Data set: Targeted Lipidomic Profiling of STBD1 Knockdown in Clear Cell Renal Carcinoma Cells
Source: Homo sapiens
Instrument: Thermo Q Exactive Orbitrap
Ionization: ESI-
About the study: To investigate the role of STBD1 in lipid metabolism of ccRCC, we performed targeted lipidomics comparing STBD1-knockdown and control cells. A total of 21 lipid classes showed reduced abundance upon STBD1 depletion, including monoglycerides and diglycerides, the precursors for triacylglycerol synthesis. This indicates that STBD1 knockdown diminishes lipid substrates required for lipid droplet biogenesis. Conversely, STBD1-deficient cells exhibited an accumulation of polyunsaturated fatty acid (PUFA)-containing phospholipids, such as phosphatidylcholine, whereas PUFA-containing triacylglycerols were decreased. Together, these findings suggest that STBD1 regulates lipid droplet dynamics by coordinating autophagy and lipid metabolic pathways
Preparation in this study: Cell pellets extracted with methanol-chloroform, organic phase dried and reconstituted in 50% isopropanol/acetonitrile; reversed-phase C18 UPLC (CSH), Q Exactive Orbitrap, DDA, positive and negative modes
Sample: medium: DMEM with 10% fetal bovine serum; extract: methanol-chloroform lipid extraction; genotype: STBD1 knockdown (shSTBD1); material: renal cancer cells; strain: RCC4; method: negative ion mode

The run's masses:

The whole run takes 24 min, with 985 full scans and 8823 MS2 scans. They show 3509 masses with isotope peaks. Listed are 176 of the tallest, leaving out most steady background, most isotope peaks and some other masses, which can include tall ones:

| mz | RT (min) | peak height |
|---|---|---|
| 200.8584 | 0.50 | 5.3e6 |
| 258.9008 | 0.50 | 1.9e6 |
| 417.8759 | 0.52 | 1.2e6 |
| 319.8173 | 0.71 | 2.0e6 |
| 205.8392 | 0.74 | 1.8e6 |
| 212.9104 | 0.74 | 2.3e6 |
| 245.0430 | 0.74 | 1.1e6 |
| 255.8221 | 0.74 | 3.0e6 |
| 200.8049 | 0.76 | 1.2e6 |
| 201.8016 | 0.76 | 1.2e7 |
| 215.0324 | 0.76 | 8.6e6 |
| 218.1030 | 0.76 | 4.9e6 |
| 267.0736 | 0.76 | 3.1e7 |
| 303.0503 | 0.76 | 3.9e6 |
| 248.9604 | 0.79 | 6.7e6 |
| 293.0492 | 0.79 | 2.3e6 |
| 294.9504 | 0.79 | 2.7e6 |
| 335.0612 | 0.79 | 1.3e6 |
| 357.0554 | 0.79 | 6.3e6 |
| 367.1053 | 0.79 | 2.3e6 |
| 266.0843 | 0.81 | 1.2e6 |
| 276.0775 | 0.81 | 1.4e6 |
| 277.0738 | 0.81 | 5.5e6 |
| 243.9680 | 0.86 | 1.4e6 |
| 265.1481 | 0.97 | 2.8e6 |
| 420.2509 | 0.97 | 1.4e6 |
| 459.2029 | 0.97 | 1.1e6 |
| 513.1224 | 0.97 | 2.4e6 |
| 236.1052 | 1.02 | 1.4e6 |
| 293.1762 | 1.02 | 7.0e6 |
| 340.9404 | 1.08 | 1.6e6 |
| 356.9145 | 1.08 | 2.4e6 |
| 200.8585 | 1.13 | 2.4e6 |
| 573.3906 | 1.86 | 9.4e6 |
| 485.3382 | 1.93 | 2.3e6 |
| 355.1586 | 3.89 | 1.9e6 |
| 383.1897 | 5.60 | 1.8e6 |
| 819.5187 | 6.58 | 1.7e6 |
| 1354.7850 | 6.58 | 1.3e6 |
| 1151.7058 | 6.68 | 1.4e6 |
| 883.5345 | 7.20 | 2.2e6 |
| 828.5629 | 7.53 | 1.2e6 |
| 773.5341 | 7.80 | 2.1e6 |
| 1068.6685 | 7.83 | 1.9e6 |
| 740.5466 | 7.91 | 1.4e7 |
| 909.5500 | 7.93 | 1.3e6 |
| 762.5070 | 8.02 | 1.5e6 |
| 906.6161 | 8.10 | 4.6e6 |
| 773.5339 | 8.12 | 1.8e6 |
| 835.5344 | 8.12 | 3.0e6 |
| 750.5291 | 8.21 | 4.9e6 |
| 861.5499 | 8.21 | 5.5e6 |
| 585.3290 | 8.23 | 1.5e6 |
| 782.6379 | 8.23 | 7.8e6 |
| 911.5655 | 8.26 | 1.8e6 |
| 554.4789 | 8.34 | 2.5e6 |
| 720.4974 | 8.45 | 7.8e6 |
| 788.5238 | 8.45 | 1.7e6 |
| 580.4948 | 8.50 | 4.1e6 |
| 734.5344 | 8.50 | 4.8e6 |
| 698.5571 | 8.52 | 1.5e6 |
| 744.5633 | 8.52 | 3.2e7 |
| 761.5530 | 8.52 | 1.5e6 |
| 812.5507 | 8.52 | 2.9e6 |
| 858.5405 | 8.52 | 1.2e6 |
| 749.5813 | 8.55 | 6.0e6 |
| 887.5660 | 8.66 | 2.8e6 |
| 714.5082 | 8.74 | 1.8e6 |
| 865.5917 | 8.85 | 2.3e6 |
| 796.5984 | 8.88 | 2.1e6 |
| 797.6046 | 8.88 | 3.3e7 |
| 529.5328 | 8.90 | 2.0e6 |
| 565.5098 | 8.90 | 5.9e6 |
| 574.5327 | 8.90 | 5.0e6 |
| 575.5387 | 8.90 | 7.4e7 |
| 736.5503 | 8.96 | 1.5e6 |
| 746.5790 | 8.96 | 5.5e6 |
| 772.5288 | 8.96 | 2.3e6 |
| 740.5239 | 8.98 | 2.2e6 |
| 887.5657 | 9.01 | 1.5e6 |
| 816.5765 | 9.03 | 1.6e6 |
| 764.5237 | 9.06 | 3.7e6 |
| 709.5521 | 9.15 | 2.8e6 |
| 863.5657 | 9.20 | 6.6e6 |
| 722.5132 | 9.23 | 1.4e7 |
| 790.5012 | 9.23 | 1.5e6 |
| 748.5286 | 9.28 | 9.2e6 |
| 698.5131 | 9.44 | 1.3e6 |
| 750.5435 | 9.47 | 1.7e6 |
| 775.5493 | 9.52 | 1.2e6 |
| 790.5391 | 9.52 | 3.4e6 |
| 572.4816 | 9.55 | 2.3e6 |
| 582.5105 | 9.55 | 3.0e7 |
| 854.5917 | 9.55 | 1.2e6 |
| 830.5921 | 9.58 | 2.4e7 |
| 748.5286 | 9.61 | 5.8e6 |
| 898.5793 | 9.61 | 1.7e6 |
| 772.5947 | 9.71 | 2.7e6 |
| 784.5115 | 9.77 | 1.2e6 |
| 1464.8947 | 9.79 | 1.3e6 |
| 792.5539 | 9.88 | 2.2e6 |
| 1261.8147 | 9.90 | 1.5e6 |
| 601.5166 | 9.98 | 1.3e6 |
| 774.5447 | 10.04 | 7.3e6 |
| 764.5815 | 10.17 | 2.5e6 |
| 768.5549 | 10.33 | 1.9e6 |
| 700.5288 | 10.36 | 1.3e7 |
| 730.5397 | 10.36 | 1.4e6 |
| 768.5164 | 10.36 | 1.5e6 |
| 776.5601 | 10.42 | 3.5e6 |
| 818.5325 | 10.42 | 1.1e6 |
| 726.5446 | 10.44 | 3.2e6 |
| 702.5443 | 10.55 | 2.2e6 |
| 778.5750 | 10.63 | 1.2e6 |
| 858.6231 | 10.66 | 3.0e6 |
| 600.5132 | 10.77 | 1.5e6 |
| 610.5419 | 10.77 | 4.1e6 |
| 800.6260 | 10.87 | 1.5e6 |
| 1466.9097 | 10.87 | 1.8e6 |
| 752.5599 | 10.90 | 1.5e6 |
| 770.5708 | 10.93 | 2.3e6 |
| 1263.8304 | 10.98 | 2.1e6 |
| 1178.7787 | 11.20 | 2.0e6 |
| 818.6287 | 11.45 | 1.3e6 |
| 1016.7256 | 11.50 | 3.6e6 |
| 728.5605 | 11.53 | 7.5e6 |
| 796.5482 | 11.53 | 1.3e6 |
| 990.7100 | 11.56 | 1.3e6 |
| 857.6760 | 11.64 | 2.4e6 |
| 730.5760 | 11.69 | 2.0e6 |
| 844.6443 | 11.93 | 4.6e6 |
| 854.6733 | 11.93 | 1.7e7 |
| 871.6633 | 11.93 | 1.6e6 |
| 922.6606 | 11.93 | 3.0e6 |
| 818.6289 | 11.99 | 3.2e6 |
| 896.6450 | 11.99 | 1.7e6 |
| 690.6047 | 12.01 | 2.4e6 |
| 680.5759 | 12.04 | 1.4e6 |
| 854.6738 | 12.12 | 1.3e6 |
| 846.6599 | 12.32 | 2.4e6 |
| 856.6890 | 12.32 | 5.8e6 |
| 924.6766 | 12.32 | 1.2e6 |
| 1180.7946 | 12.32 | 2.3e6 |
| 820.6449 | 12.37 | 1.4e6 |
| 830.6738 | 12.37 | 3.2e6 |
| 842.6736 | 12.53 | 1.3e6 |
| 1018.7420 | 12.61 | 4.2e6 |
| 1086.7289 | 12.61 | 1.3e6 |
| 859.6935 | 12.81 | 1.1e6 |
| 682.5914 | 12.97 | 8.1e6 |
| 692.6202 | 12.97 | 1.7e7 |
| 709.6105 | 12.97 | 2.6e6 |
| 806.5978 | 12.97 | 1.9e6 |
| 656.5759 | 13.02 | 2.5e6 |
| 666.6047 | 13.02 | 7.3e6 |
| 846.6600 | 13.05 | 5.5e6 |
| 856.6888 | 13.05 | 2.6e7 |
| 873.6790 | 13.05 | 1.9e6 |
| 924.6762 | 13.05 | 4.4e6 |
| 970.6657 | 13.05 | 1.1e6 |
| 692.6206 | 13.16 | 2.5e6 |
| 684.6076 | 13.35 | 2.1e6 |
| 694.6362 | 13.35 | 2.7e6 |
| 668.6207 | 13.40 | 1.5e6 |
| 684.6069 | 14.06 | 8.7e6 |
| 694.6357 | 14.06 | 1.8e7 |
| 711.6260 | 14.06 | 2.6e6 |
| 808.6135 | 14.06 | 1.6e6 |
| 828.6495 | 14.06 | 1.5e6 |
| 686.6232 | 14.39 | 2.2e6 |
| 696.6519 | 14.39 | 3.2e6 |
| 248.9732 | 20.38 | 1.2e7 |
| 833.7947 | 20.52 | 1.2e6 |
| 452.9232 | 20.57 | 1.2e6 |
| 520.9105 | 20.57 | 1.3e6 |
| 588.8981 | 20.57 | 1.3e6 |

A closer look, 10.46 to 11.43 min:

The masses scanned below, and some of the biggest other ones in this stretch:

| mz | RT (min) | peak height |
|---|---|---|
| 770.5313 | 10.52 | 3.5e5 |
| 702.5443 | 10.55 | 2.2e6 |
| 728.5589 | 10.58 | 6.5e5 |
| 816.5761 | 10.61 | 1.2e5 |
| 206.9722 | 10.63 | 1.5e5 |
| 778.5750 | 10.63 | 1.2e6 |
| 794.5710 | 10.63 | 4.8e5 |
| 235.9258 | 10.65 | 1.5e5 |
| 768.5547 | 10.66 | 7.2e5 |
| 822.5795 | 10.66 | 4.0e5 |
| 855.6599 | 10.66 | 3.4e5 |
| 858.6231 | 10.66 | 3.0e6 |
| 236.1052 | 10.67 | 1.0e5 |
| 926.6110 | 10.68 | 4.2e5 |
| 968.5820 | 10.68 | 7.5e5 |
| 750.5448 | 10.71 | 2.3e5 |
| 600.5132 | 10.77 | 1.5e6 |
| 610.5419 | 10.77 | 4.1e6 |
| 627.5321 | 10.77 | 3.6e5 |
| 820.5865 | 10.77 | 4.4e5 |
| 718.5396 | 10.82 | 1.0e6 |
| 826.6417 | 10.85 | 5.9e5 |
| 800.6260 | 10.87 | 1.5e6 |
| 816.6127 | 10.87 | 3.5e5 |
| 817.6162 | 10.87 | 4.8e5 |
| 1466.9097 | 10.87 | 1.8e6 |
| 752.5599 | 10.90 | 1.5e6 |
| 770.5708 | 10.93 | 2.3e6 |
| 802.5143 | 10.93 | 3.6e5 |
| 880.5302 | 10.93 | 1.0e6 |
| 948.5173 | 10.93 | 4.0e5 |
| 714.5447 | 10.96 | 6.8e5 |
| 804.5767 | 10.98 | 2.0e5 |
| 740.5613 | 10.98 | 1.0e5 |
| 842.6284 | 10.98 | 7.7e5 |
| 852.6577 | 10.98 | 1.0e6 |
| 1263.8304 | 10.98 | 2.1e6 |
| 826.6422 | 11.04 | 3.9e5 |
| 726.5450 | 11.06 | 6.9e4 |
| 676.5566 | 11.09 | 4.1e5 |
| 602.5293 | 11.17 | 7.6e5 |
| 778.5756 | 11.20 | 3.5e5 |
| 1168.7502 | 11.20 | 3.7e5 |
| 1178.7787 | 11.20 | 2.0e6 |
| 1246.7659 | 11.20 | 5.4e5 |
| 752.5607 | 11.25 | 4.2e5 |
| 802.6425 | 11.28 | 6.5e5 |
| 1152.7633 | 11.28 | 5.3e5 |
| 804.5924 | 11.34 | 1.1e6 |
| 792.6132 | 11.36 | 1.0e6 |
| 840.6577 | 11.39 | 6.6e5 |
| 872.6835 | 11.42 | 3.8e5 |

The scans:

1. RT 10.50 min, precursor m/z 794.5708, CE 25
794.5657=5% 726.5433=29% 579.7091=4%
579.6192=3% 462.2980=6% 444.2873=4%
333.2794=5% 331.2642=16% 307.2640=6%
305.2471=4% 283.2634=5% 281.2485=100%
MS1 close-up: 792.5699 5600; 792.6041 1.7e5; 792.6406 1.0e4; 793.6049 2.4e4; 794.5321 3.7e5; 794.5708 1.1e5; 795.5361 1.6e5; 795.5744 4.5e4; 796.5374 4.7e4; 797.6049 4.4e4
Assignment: Ion C45H81NO8P-, likely [M-H]- of C45H82NO8P; structure open. Estimated probability 0.95. Likely class: Glycerophospholipids.
Annotated peaks: m/z 794.5657 C45H81NO8P- precursor; m/z 726.5433 C41H77NO7P- loss of C4H4O; m/z 462.2980 C23H45NO6P-; m/z 444.2873 C23H43NO5P-; m/z 333.2794 C22H37O2-; m/z 331.2642 C22H35O2-; m/z 307.2640 C20H35O2-; m/z 283.2634 C18H35O2-; m/z 281.2485 C18H33O2-

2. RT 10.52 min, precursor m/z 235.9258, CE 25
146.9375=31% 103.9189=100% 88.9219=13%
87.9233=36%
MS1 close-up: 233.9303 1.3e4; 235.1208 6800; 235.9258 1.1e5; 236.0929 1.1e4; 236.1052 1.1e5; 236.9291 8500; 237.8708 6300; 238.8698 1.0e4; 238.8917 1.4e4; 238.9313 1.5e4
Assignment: Reads as inorganic or metal-containing ion. Estimated probability 0.80. The spectrum may be mixed.

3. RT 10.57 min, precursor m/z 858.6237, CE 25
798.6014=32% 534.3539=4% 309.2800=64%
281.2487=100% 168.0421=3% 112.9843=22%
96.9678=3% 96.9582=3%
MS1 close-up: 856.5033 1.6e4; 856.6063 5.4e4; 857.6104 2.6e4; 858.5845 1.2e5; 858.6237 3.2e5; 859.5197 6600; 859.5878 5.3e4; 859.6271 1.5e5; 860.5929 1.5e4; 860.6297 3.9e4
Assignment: The fragments point to phosphatidylcholine: PC 18:1_20:1, C46H88NO8P, [M+HCOO]-.
Annotated peaks: m/z 798.6014 C45H85NO8P- loss of C2H4O2; m/z 309.2800 C20H37O2-; m/z 281.2487 C18H33O2-

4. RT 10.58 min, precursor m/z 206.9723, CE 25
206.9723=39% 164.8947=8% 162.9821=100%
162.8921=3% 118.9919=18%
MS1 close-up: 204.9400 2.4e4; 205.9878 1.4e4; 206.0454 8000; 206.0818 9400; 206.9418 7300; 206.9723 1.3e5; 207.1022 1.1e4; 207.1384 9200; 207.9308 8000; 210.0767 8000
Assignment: Reads as inorganic or metal-containing ion. Estimated probability 0.80.

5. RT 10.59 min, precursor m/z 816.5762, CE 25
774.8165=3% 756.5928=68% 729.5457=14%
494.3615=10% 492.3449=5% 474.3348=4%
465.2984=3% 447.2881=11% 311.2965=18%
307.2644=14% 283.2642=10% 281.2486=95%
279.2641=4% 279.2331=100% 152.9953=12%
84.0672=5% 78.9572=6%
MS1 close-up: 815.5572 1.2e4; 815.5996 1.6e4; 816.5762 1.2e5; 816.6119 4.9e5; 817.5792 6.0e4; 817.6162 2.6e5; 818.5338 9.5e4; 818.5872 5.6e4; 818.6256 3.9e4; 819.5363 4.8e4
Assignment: Ion C44H83NO10P-, likely [M-H]- of C44H84NO10P; structure open. Estimated probability 0.96.
Annotated peaks: m/z 494.3615 C25H53NO6P-; m/z 492.3449 C25H51NO6P-; m/z 474.3348 C25H49NO5P-; m/z 447.2881 C23H44O6P-; m/z 307.2644 C20H35O2-; m/z 283.2642 C18H35O2-; m/z 281.2486 C18H33O2-; m/z 279.2331 C18H31O2-; m/z 152.9953 C3H6O5P-

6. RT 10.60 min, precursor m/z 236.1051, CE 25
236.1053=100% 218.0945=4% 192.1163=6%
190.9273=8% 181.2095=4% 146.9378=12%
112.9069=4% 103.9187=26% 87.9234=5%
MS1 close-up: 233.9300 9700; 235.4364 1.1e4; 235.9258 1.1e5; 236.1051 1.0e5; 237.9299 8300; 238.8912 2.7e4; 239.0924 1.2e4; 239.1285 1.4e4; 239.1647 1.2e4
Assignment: Reads as inorganic or metal-containing ion. Estimated probability 0.80. The spectrum may be mixed.

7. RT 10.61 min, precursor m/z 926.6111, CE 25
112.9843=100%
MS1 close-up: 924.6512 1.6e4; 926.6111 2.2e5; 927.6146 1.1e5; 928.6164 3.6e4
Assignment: Elutes with scan 3, and the two masses fit one molecule, C46H88NO8P, as [M+HCOO]- there and [M+HCOO+HCOONa]- here. That would make the ion C48H90NNaO12P-.

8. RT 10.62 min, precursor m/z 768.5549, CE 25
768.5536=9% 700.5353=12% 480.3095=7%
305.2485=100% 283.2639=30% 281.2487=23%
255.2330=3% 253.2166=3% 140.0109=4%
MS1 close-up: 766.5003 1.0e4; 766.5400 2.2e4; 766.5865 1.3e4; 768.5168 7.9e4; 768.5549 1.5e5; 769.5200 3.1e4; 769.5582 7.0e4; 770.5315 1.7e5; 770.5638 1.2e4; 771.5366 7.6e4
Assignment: Lipid: PE 18:0_20:3 (C43H80NO8P, [M-H]-). Chain lengths come from the fragments; sn-positions and double-bond positions are open.
Annotated peaks: m/z 768.5536 C43H79NO8P- precursor; m/z 480.3095 C23H47NO7P-; m/z 305.2485 C20H33O2-; m/z 283.2639 C18H35O2-; m/z 281.2487 C18H33O2-; m/z 140.0109 C2H7NO4P-

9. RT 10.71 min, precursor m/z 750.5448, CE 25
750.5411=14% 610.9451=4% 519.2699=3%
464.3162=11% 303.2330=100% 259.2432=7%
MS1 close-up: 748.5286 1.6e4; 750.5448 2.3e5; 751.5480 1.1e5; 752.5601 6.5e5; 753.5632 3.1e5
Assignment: Probably PE O-38:5, C43H78NO7P, as [M-H]-. Estimated probability 0.90.
Annotated peaks: m/z 750.5411 C43H77NO7P- precursor; m/z 303.2330 C20H31O2-; m/z 259.2432 C19H31-

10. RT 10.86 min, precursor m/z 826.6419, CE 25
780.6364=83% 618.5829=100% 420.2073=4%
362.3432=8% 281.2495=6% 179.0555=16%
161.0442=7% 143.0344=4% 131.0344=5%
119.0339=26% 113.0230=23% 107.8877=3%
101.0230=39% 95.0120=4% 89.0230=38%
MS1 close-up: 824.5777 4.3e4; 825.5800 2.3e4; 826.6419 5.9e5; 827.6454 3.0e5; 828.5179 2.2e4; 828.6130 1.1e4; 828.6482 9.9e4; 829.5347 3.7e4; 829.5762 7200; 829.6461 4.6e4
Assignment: Composition C47H88NO10-; not identified further. Estimated probability 0.97.
Annotated peaks: m/z 780.6364 C46H86NO8- loss of CH2O2; m/z 618.5829 C40H76NO3-; m/z 362.3432 C24H44NO-; m/z 281.2495 C18H33O2-; m/z 179.0555 C6H11O6-; m/z 143.0344 C6H7O4-; m/z 131.0344 C5H7O4-

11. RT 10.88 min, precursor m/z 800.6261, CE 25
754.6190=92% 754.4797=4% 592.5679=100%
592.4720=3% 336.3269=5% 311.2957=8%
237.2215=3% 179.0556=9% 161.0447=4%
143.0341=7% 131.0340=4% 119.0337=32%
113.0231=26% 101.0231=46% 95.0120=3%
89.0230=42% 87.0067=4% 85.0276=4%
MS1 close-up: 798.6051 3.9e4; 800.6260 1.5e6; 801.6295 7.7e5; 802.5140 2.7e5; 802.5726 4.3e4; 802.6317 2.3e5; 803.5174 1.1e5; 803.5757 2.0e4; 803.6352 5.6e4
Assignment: Composition C45H86NO10-; not identified further. Estimated probability 0.99.
Annotated peaks: m/z 754.6190 C44H84NO8- loss of CH2O2; m/z 592.5679 C38H74NO3-; m/z 336.3269 C22H42NO-; m/z 311.2957 C20H39O2-; m/z 179.0556 C6H11O6-; m/z 161.0447 C6H9O5-; m/z 143.0341 C6H7O4-

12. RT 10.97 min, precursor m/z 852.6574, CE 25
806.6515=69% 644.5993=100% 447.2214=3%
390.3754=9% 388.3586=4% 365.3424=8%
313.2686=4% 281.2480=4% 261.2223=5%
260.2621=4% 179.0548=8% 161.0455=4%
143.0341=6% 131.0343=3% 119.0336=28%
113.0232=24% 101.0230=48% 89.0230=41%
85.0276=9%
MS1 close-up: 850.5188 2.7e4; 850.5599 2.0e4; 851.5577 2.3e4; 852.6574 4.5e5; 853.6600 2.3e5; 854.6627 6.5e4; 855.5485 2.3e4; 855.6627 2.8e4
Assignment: Composition C49H90NO10-; not identified further. Estimated probability 0.99.
Annotated peaks: m/z 806.6515 C48H88NO8- loss of CH2O2; m/z 644.5993 C42H78NO3-; m/z 388.3586 C26H46NO-; m/z 365.3424 C24H45O2-; m/z 281.2480 C18H33O2-; m/z 261.2223 C18H29O-; m/z 143.0341 C6H7O4-

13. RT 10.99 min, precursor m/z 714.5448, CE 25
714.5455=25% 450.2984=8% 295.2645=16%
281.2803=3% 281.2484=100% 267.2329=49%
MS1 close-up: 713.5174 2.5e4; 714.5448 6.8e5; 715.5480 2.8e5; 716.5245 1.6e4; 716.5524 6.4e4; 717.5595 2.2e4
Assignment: Composition C40H77NO7P-; not identified further. Estimated probability 1.00. Likely class: Glycerophospholipids.
Annotated peaks: m/z 714.5455 C40H77NO7P- precursor; m/z 450.2984 C22H45NO6P-; m/z 295.2645 C19H35O2-; m/z 281.2484 C18H33O2-; m/z 267.2329 C17H31O2-

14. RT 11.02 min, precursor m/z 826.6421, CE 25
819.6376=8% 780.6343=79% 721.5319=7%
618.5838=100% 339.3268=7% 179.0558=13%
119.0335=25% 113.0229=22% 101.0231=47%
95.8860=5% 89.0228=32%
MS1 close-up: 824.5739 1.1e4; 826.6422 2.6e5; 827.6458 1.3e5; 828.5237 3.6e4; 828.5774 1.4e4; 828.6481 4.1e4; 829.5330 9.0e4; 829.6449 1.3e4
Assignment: Composition C47H88NO10-; not identified further. Estimated probability 0.97.
Annotated peaks: m/z 780.6343 C46H86NO8- loss of CH2O2; m/z 618.5838 C40H76NO3-; m/z 339.3268 C22H43O2-; m/z 179.0558 C6H11O6-

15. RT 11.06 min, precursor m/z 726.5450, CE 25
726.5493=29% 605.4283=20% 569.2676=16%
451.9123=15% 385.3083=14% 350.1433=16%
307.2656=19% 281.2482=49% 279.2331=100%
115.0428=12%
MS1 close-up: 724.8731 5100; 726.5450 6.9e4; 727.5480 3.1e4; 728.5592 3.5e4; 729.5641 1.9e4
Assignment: Ion C41H77NO7P-, likely [M-H]- of C41H78NO7P; structure open. Estimated probability 0.92. Likely class: Glycerophospholipids.
Annotated peaks: m/z 726.5493 C41H77NO7P- precursor; m/z 281.2482 C18H33O2-; m/z 279.2331 C18H31O2-; m/z 115.0428 C8H5N-•

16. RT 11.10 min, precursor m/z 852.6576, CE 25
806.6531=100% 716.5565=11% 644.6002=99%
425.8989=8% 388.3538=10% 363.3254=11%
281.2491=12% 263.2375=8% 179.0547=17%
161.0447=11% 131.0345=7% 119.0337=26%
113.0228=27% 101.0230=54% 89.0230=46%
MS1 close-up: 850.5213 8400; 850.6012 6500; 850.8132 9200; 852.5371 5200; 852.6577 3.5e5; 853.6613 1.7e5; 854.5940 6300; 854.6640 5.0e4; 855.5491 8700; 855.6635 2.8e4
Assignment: Composition C49H90NO10-; not identified further. Estimated probability 0.99. Likely class: Sphingolipids.
Annotated peaks: m/z 806.6531 C48H88NO8- loss of CH2O2; m/z 644.6002 C42H78NO3-; m/z 281.2491 C18H33O2-; m/z 263.2375 C18H31O-; m/z 161.0447 C6H9O5-; m/z 131.0345 C5H7O4-

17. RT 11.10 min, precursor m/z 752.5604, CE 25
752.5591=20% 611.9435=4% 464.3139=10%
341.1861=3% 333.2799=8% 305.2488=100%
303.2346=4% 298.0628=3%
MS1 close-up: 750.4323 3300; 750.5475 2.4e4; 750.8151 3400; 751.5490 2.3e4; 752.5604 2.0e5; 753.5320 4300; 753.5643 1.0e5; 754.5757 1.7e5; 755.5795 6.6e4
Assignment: Ion C43H79NO7P-, likely [M-H]- of C43H80NO7P; structure open. Estimated probability 0.99. Likely class: Glycerophospholipids.
Annotated peaks: m/z 752.5591 C43H79NO7P- precursor; m/z 464.3139 C23H47NO6P-; m/z 333.2799 C22H37O2-; m/z 305.2488 C20H33O2-

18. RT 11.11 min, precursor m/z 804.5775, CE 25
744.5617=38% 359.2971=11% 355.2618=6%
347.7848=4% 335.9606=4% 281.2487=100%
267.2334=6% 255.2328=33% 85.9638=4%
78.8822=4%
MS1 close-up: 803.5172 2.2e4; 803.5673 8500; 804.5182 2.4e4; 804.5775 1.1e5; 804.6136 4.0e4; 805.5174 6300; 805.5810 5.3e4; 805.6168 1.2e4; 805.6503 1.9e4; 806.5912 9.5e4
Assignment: Composition C43H83NO10P-; not identified further. Estimated probability 0.99. Likely class: Glycerophospholipids.
Annotated peaks: m/z 355.2618 C17H40O5P-; m/z 281.2487 C18H33O2-; m/z 267.2334 C17H31O2-; m/z 255.2328 C16H31O2-

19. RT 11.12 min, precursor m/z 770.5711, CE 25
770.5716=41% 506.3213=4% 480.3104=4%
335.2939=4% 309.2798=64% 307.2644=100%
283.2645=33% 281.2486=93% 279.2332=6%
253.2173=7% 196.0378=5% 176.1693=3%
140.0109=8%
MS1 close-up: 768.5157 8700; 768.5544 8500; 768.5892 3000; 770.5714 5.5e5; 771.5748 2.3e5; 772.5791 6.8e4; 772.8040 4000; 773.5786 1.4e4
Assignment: Fragments are those of a phosphatidylethanolamine. Mass fits PE 38:2, C43H82NO8P, as [M-H]-.
Annotated peaks: m/z 770.5716 C43H81NO8P- precursor; m/z 480.3104 C23H47NO7P-; m/z 309.2798 C20H37O2-; m/z 307.2644 C20H35O2-; m/z 283.2645 C18H35O2-; m/z 281.2486 C18H33O2-; m/z 279.2332 C18H31O2-; m/z 253.2173 C16H29O2-; m/z 196.0378 C5H11NO5P-; m/z 140.0109 C2H7NO4P-

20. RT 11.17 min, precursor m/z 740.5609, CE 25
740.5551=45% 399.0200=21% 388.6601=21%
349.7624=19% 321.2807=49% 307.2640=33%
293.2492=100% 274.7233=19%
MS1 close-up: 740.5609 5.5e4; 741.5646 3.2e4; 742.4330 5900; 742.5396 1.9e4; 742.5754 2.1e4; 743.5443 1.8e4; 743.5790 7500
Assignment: Composition C42H79NO7P-; not identified further. Estimated probability 0.99.
Annotated peaks: m/z 740.5551 C42H79NO7P- precursor; m/z 321.2807 C21H37O2-; m/z 307.2640 C20H35O2-; m/z 293.2492 C19H33O2-

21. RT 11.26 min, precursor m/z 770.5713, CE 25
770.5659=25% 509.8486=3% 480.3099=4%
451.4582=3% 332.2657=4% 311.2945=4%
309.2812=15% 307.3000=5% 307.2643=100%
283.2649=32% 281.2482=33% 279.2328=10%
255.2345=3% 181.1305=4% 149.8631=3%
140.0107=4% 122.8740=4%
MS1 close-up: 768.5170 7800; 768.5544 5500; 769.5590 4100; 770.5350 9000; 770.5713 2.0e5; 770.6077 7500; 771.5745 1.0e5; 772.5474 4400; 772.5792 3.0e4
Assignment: Level 3: PE 38:2 | C43H82NO8P | [M-H]-.
Annotated peaks: m/z 770.5659 C43H81NO8P- precursor; m/z 480.3099 C23H47NO7P-; m/z 311.2945 C20H39O2-; m/z 307.3000 C21H39O-; m/z 307.2643 C20H35O2-; m/z 283.2649 C18H35O2-; m/z 281.2482 C18H33O2-; m/z 279.2328 C18H31O2-

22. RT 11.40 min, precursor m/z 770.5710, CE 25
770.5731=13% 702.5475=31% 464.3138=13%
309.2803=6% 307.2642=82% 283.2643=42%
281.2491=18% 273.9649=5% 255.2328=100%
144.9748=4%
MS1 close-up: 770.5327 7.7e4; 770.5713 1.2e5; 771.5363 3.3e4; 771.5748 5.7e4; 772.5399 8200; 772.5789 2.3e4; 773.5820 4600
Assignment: Ion C43H81NO8P-, likely [M-H]- of C43H82NO8P; structure open. Estimated probability 0.99.
Annotated peaks: m/z 770.5731 C43H81NO8P- precursor; m/z 464.3138 C23H47NO6P-; m/z 309.2803 C20H37O2-; m/z 307.2642 C20H35O2-; m/z 283.2643 C18H35O2-; m/z 281.2491 C18H33O2-; m/z 255.2328 C16H31O2-

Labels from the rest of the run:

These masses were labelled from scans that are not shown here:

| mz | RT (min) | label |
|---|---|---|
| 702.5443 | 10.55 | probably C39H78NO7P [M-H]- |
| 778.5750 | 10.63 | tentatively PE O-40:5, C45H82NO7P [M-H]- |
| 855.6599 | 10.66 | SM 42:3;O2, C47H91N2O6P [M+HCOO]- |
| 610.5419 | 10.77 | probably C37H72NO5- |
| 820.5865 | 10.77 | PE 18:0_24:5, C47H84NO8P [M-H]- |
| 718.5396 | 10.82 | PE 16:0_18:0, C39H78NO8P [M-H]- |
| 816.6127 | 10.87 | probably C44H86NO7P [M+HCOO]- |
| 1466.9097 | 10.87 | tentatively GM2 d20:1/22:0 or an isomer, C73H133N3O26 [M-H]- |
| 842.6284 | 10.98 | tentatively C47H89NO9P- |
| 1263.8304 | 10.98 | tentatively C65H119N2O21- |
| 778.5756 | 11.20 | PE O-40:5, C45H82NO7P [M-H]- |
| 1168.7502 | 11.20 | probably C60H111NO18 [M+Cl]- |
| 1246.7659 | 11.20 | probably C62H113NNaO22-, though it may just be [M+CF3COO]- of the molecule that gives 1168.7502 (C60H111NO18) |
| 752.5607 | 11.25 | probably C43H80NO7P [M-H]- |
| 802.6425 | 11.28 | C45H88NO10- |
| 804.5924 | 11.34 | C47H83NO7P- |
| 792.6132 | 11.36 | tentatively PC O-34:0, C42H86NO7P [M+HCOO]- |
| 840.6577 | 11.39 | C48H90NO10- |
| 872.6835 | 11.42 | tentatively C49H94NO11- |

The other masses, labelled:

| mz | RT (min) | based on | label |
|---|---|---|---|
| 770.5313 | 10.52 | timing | probably [M-H+HCOONa]- of the molecule that gives 702.5443 (C39H78NO7P) |
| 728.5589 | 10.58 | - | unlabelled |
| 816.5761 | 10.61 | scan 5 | probably C44H84NO10P [M-H]- |
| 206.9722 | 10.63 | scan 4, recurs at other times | probably an inorganic or metal-containing ion (perhaps background, or a peak's tail) |
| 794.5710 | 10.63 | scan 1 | probably C45H82NO8P [M-H]- |
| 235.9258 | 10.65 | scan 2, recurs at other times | probably an inorganic or metal-containing ion (perhaps background, or a peak's tail) |
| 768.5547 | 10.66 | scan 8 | PE 18:0_20:3, C43H80NO8P [M-H]- |
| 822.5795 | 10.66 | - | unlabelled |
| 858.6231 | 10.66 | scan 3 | PC 18:1_20:1, C46H88NO8P [M+HCOO]- |
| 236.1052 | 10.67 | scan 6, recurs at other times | probably an inorganic or metal-containing ion (perhaps background, or a peak's tail) |
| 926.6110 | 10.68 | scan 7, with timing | probably [M+HCOO+HCOONa]- of the molecule that gives 858.6231 (PC 18:1_20:1) |
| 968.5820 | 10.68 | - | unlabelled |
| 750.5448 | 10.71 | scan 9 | likely PE O-38:5, C43H78NO7P [M-H]- |
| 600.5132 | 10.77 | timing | probably [M+Cl]- of the molecule that gives 610.5419 (C36H71NO3) |
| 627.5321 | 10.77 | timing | probably [M+NO3]- of the molecule that gives 610.5419 (C36H71NO3) |
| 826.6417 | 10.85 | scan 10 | C47H88NO10- |
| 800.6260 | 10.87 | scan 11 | C45H86NO10- |
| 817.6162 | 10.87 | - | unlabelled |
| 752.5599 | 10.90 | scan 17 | probably C43H80NO7P [M-H]- |
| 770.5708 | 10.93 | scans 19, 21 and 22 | PE 38:2, C43H82NO8P [M-H]- |
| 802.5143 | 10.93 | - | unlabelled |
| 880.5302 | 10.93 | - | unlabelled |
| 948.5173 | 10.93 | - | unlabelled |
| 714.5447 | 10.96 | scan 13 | C40H77NO7P- |
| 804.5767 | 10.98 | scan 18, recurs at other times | C43H83NO10P- (perhaps background, or a peak's tail) |
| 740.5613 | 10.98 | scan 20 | C42H79NO7P- |
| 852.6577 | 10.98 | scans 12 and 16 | C49H90NO10- |
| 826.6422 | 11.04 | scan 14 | C47H88NO10- |
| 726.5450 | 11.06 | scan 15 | probably C41H78NO7P [M-H]- |
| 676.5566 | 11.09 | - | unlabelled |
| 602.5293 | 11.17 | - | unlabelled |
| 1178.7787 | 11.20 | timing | probably [M+HCOO]- of the molecule that gives 1168.7502 (C60H111NO18) |
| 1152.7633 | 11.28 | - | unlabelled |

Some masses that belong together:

- At 10.55 min, 2 masses probably come from one molecule, C39H78NO7P: 702.5443 [M-H]- and 770.5313 [M-H+HCOONa]-.
- At 10.66 min, 2 masses probably come from one molecule, PC 18:1_20:1 (C46H88NO8P): 858.6231 [M+HCOO]- and 926.6110 [M+HCOO+HCOONa]-.
- At 10.77 min, 3 masses probably come from one molecule, C36H71NO3: 610.5419 [M+HCOO]-, 600.5132 [M+Cl]- and 627.5321 [M+NO3]-.
- At 11.20 min, 2 masses probably come from one molecule, C60H111NO18: 1168.7502 [M+Cl]- and 1178.7787 [M+HCOO]-.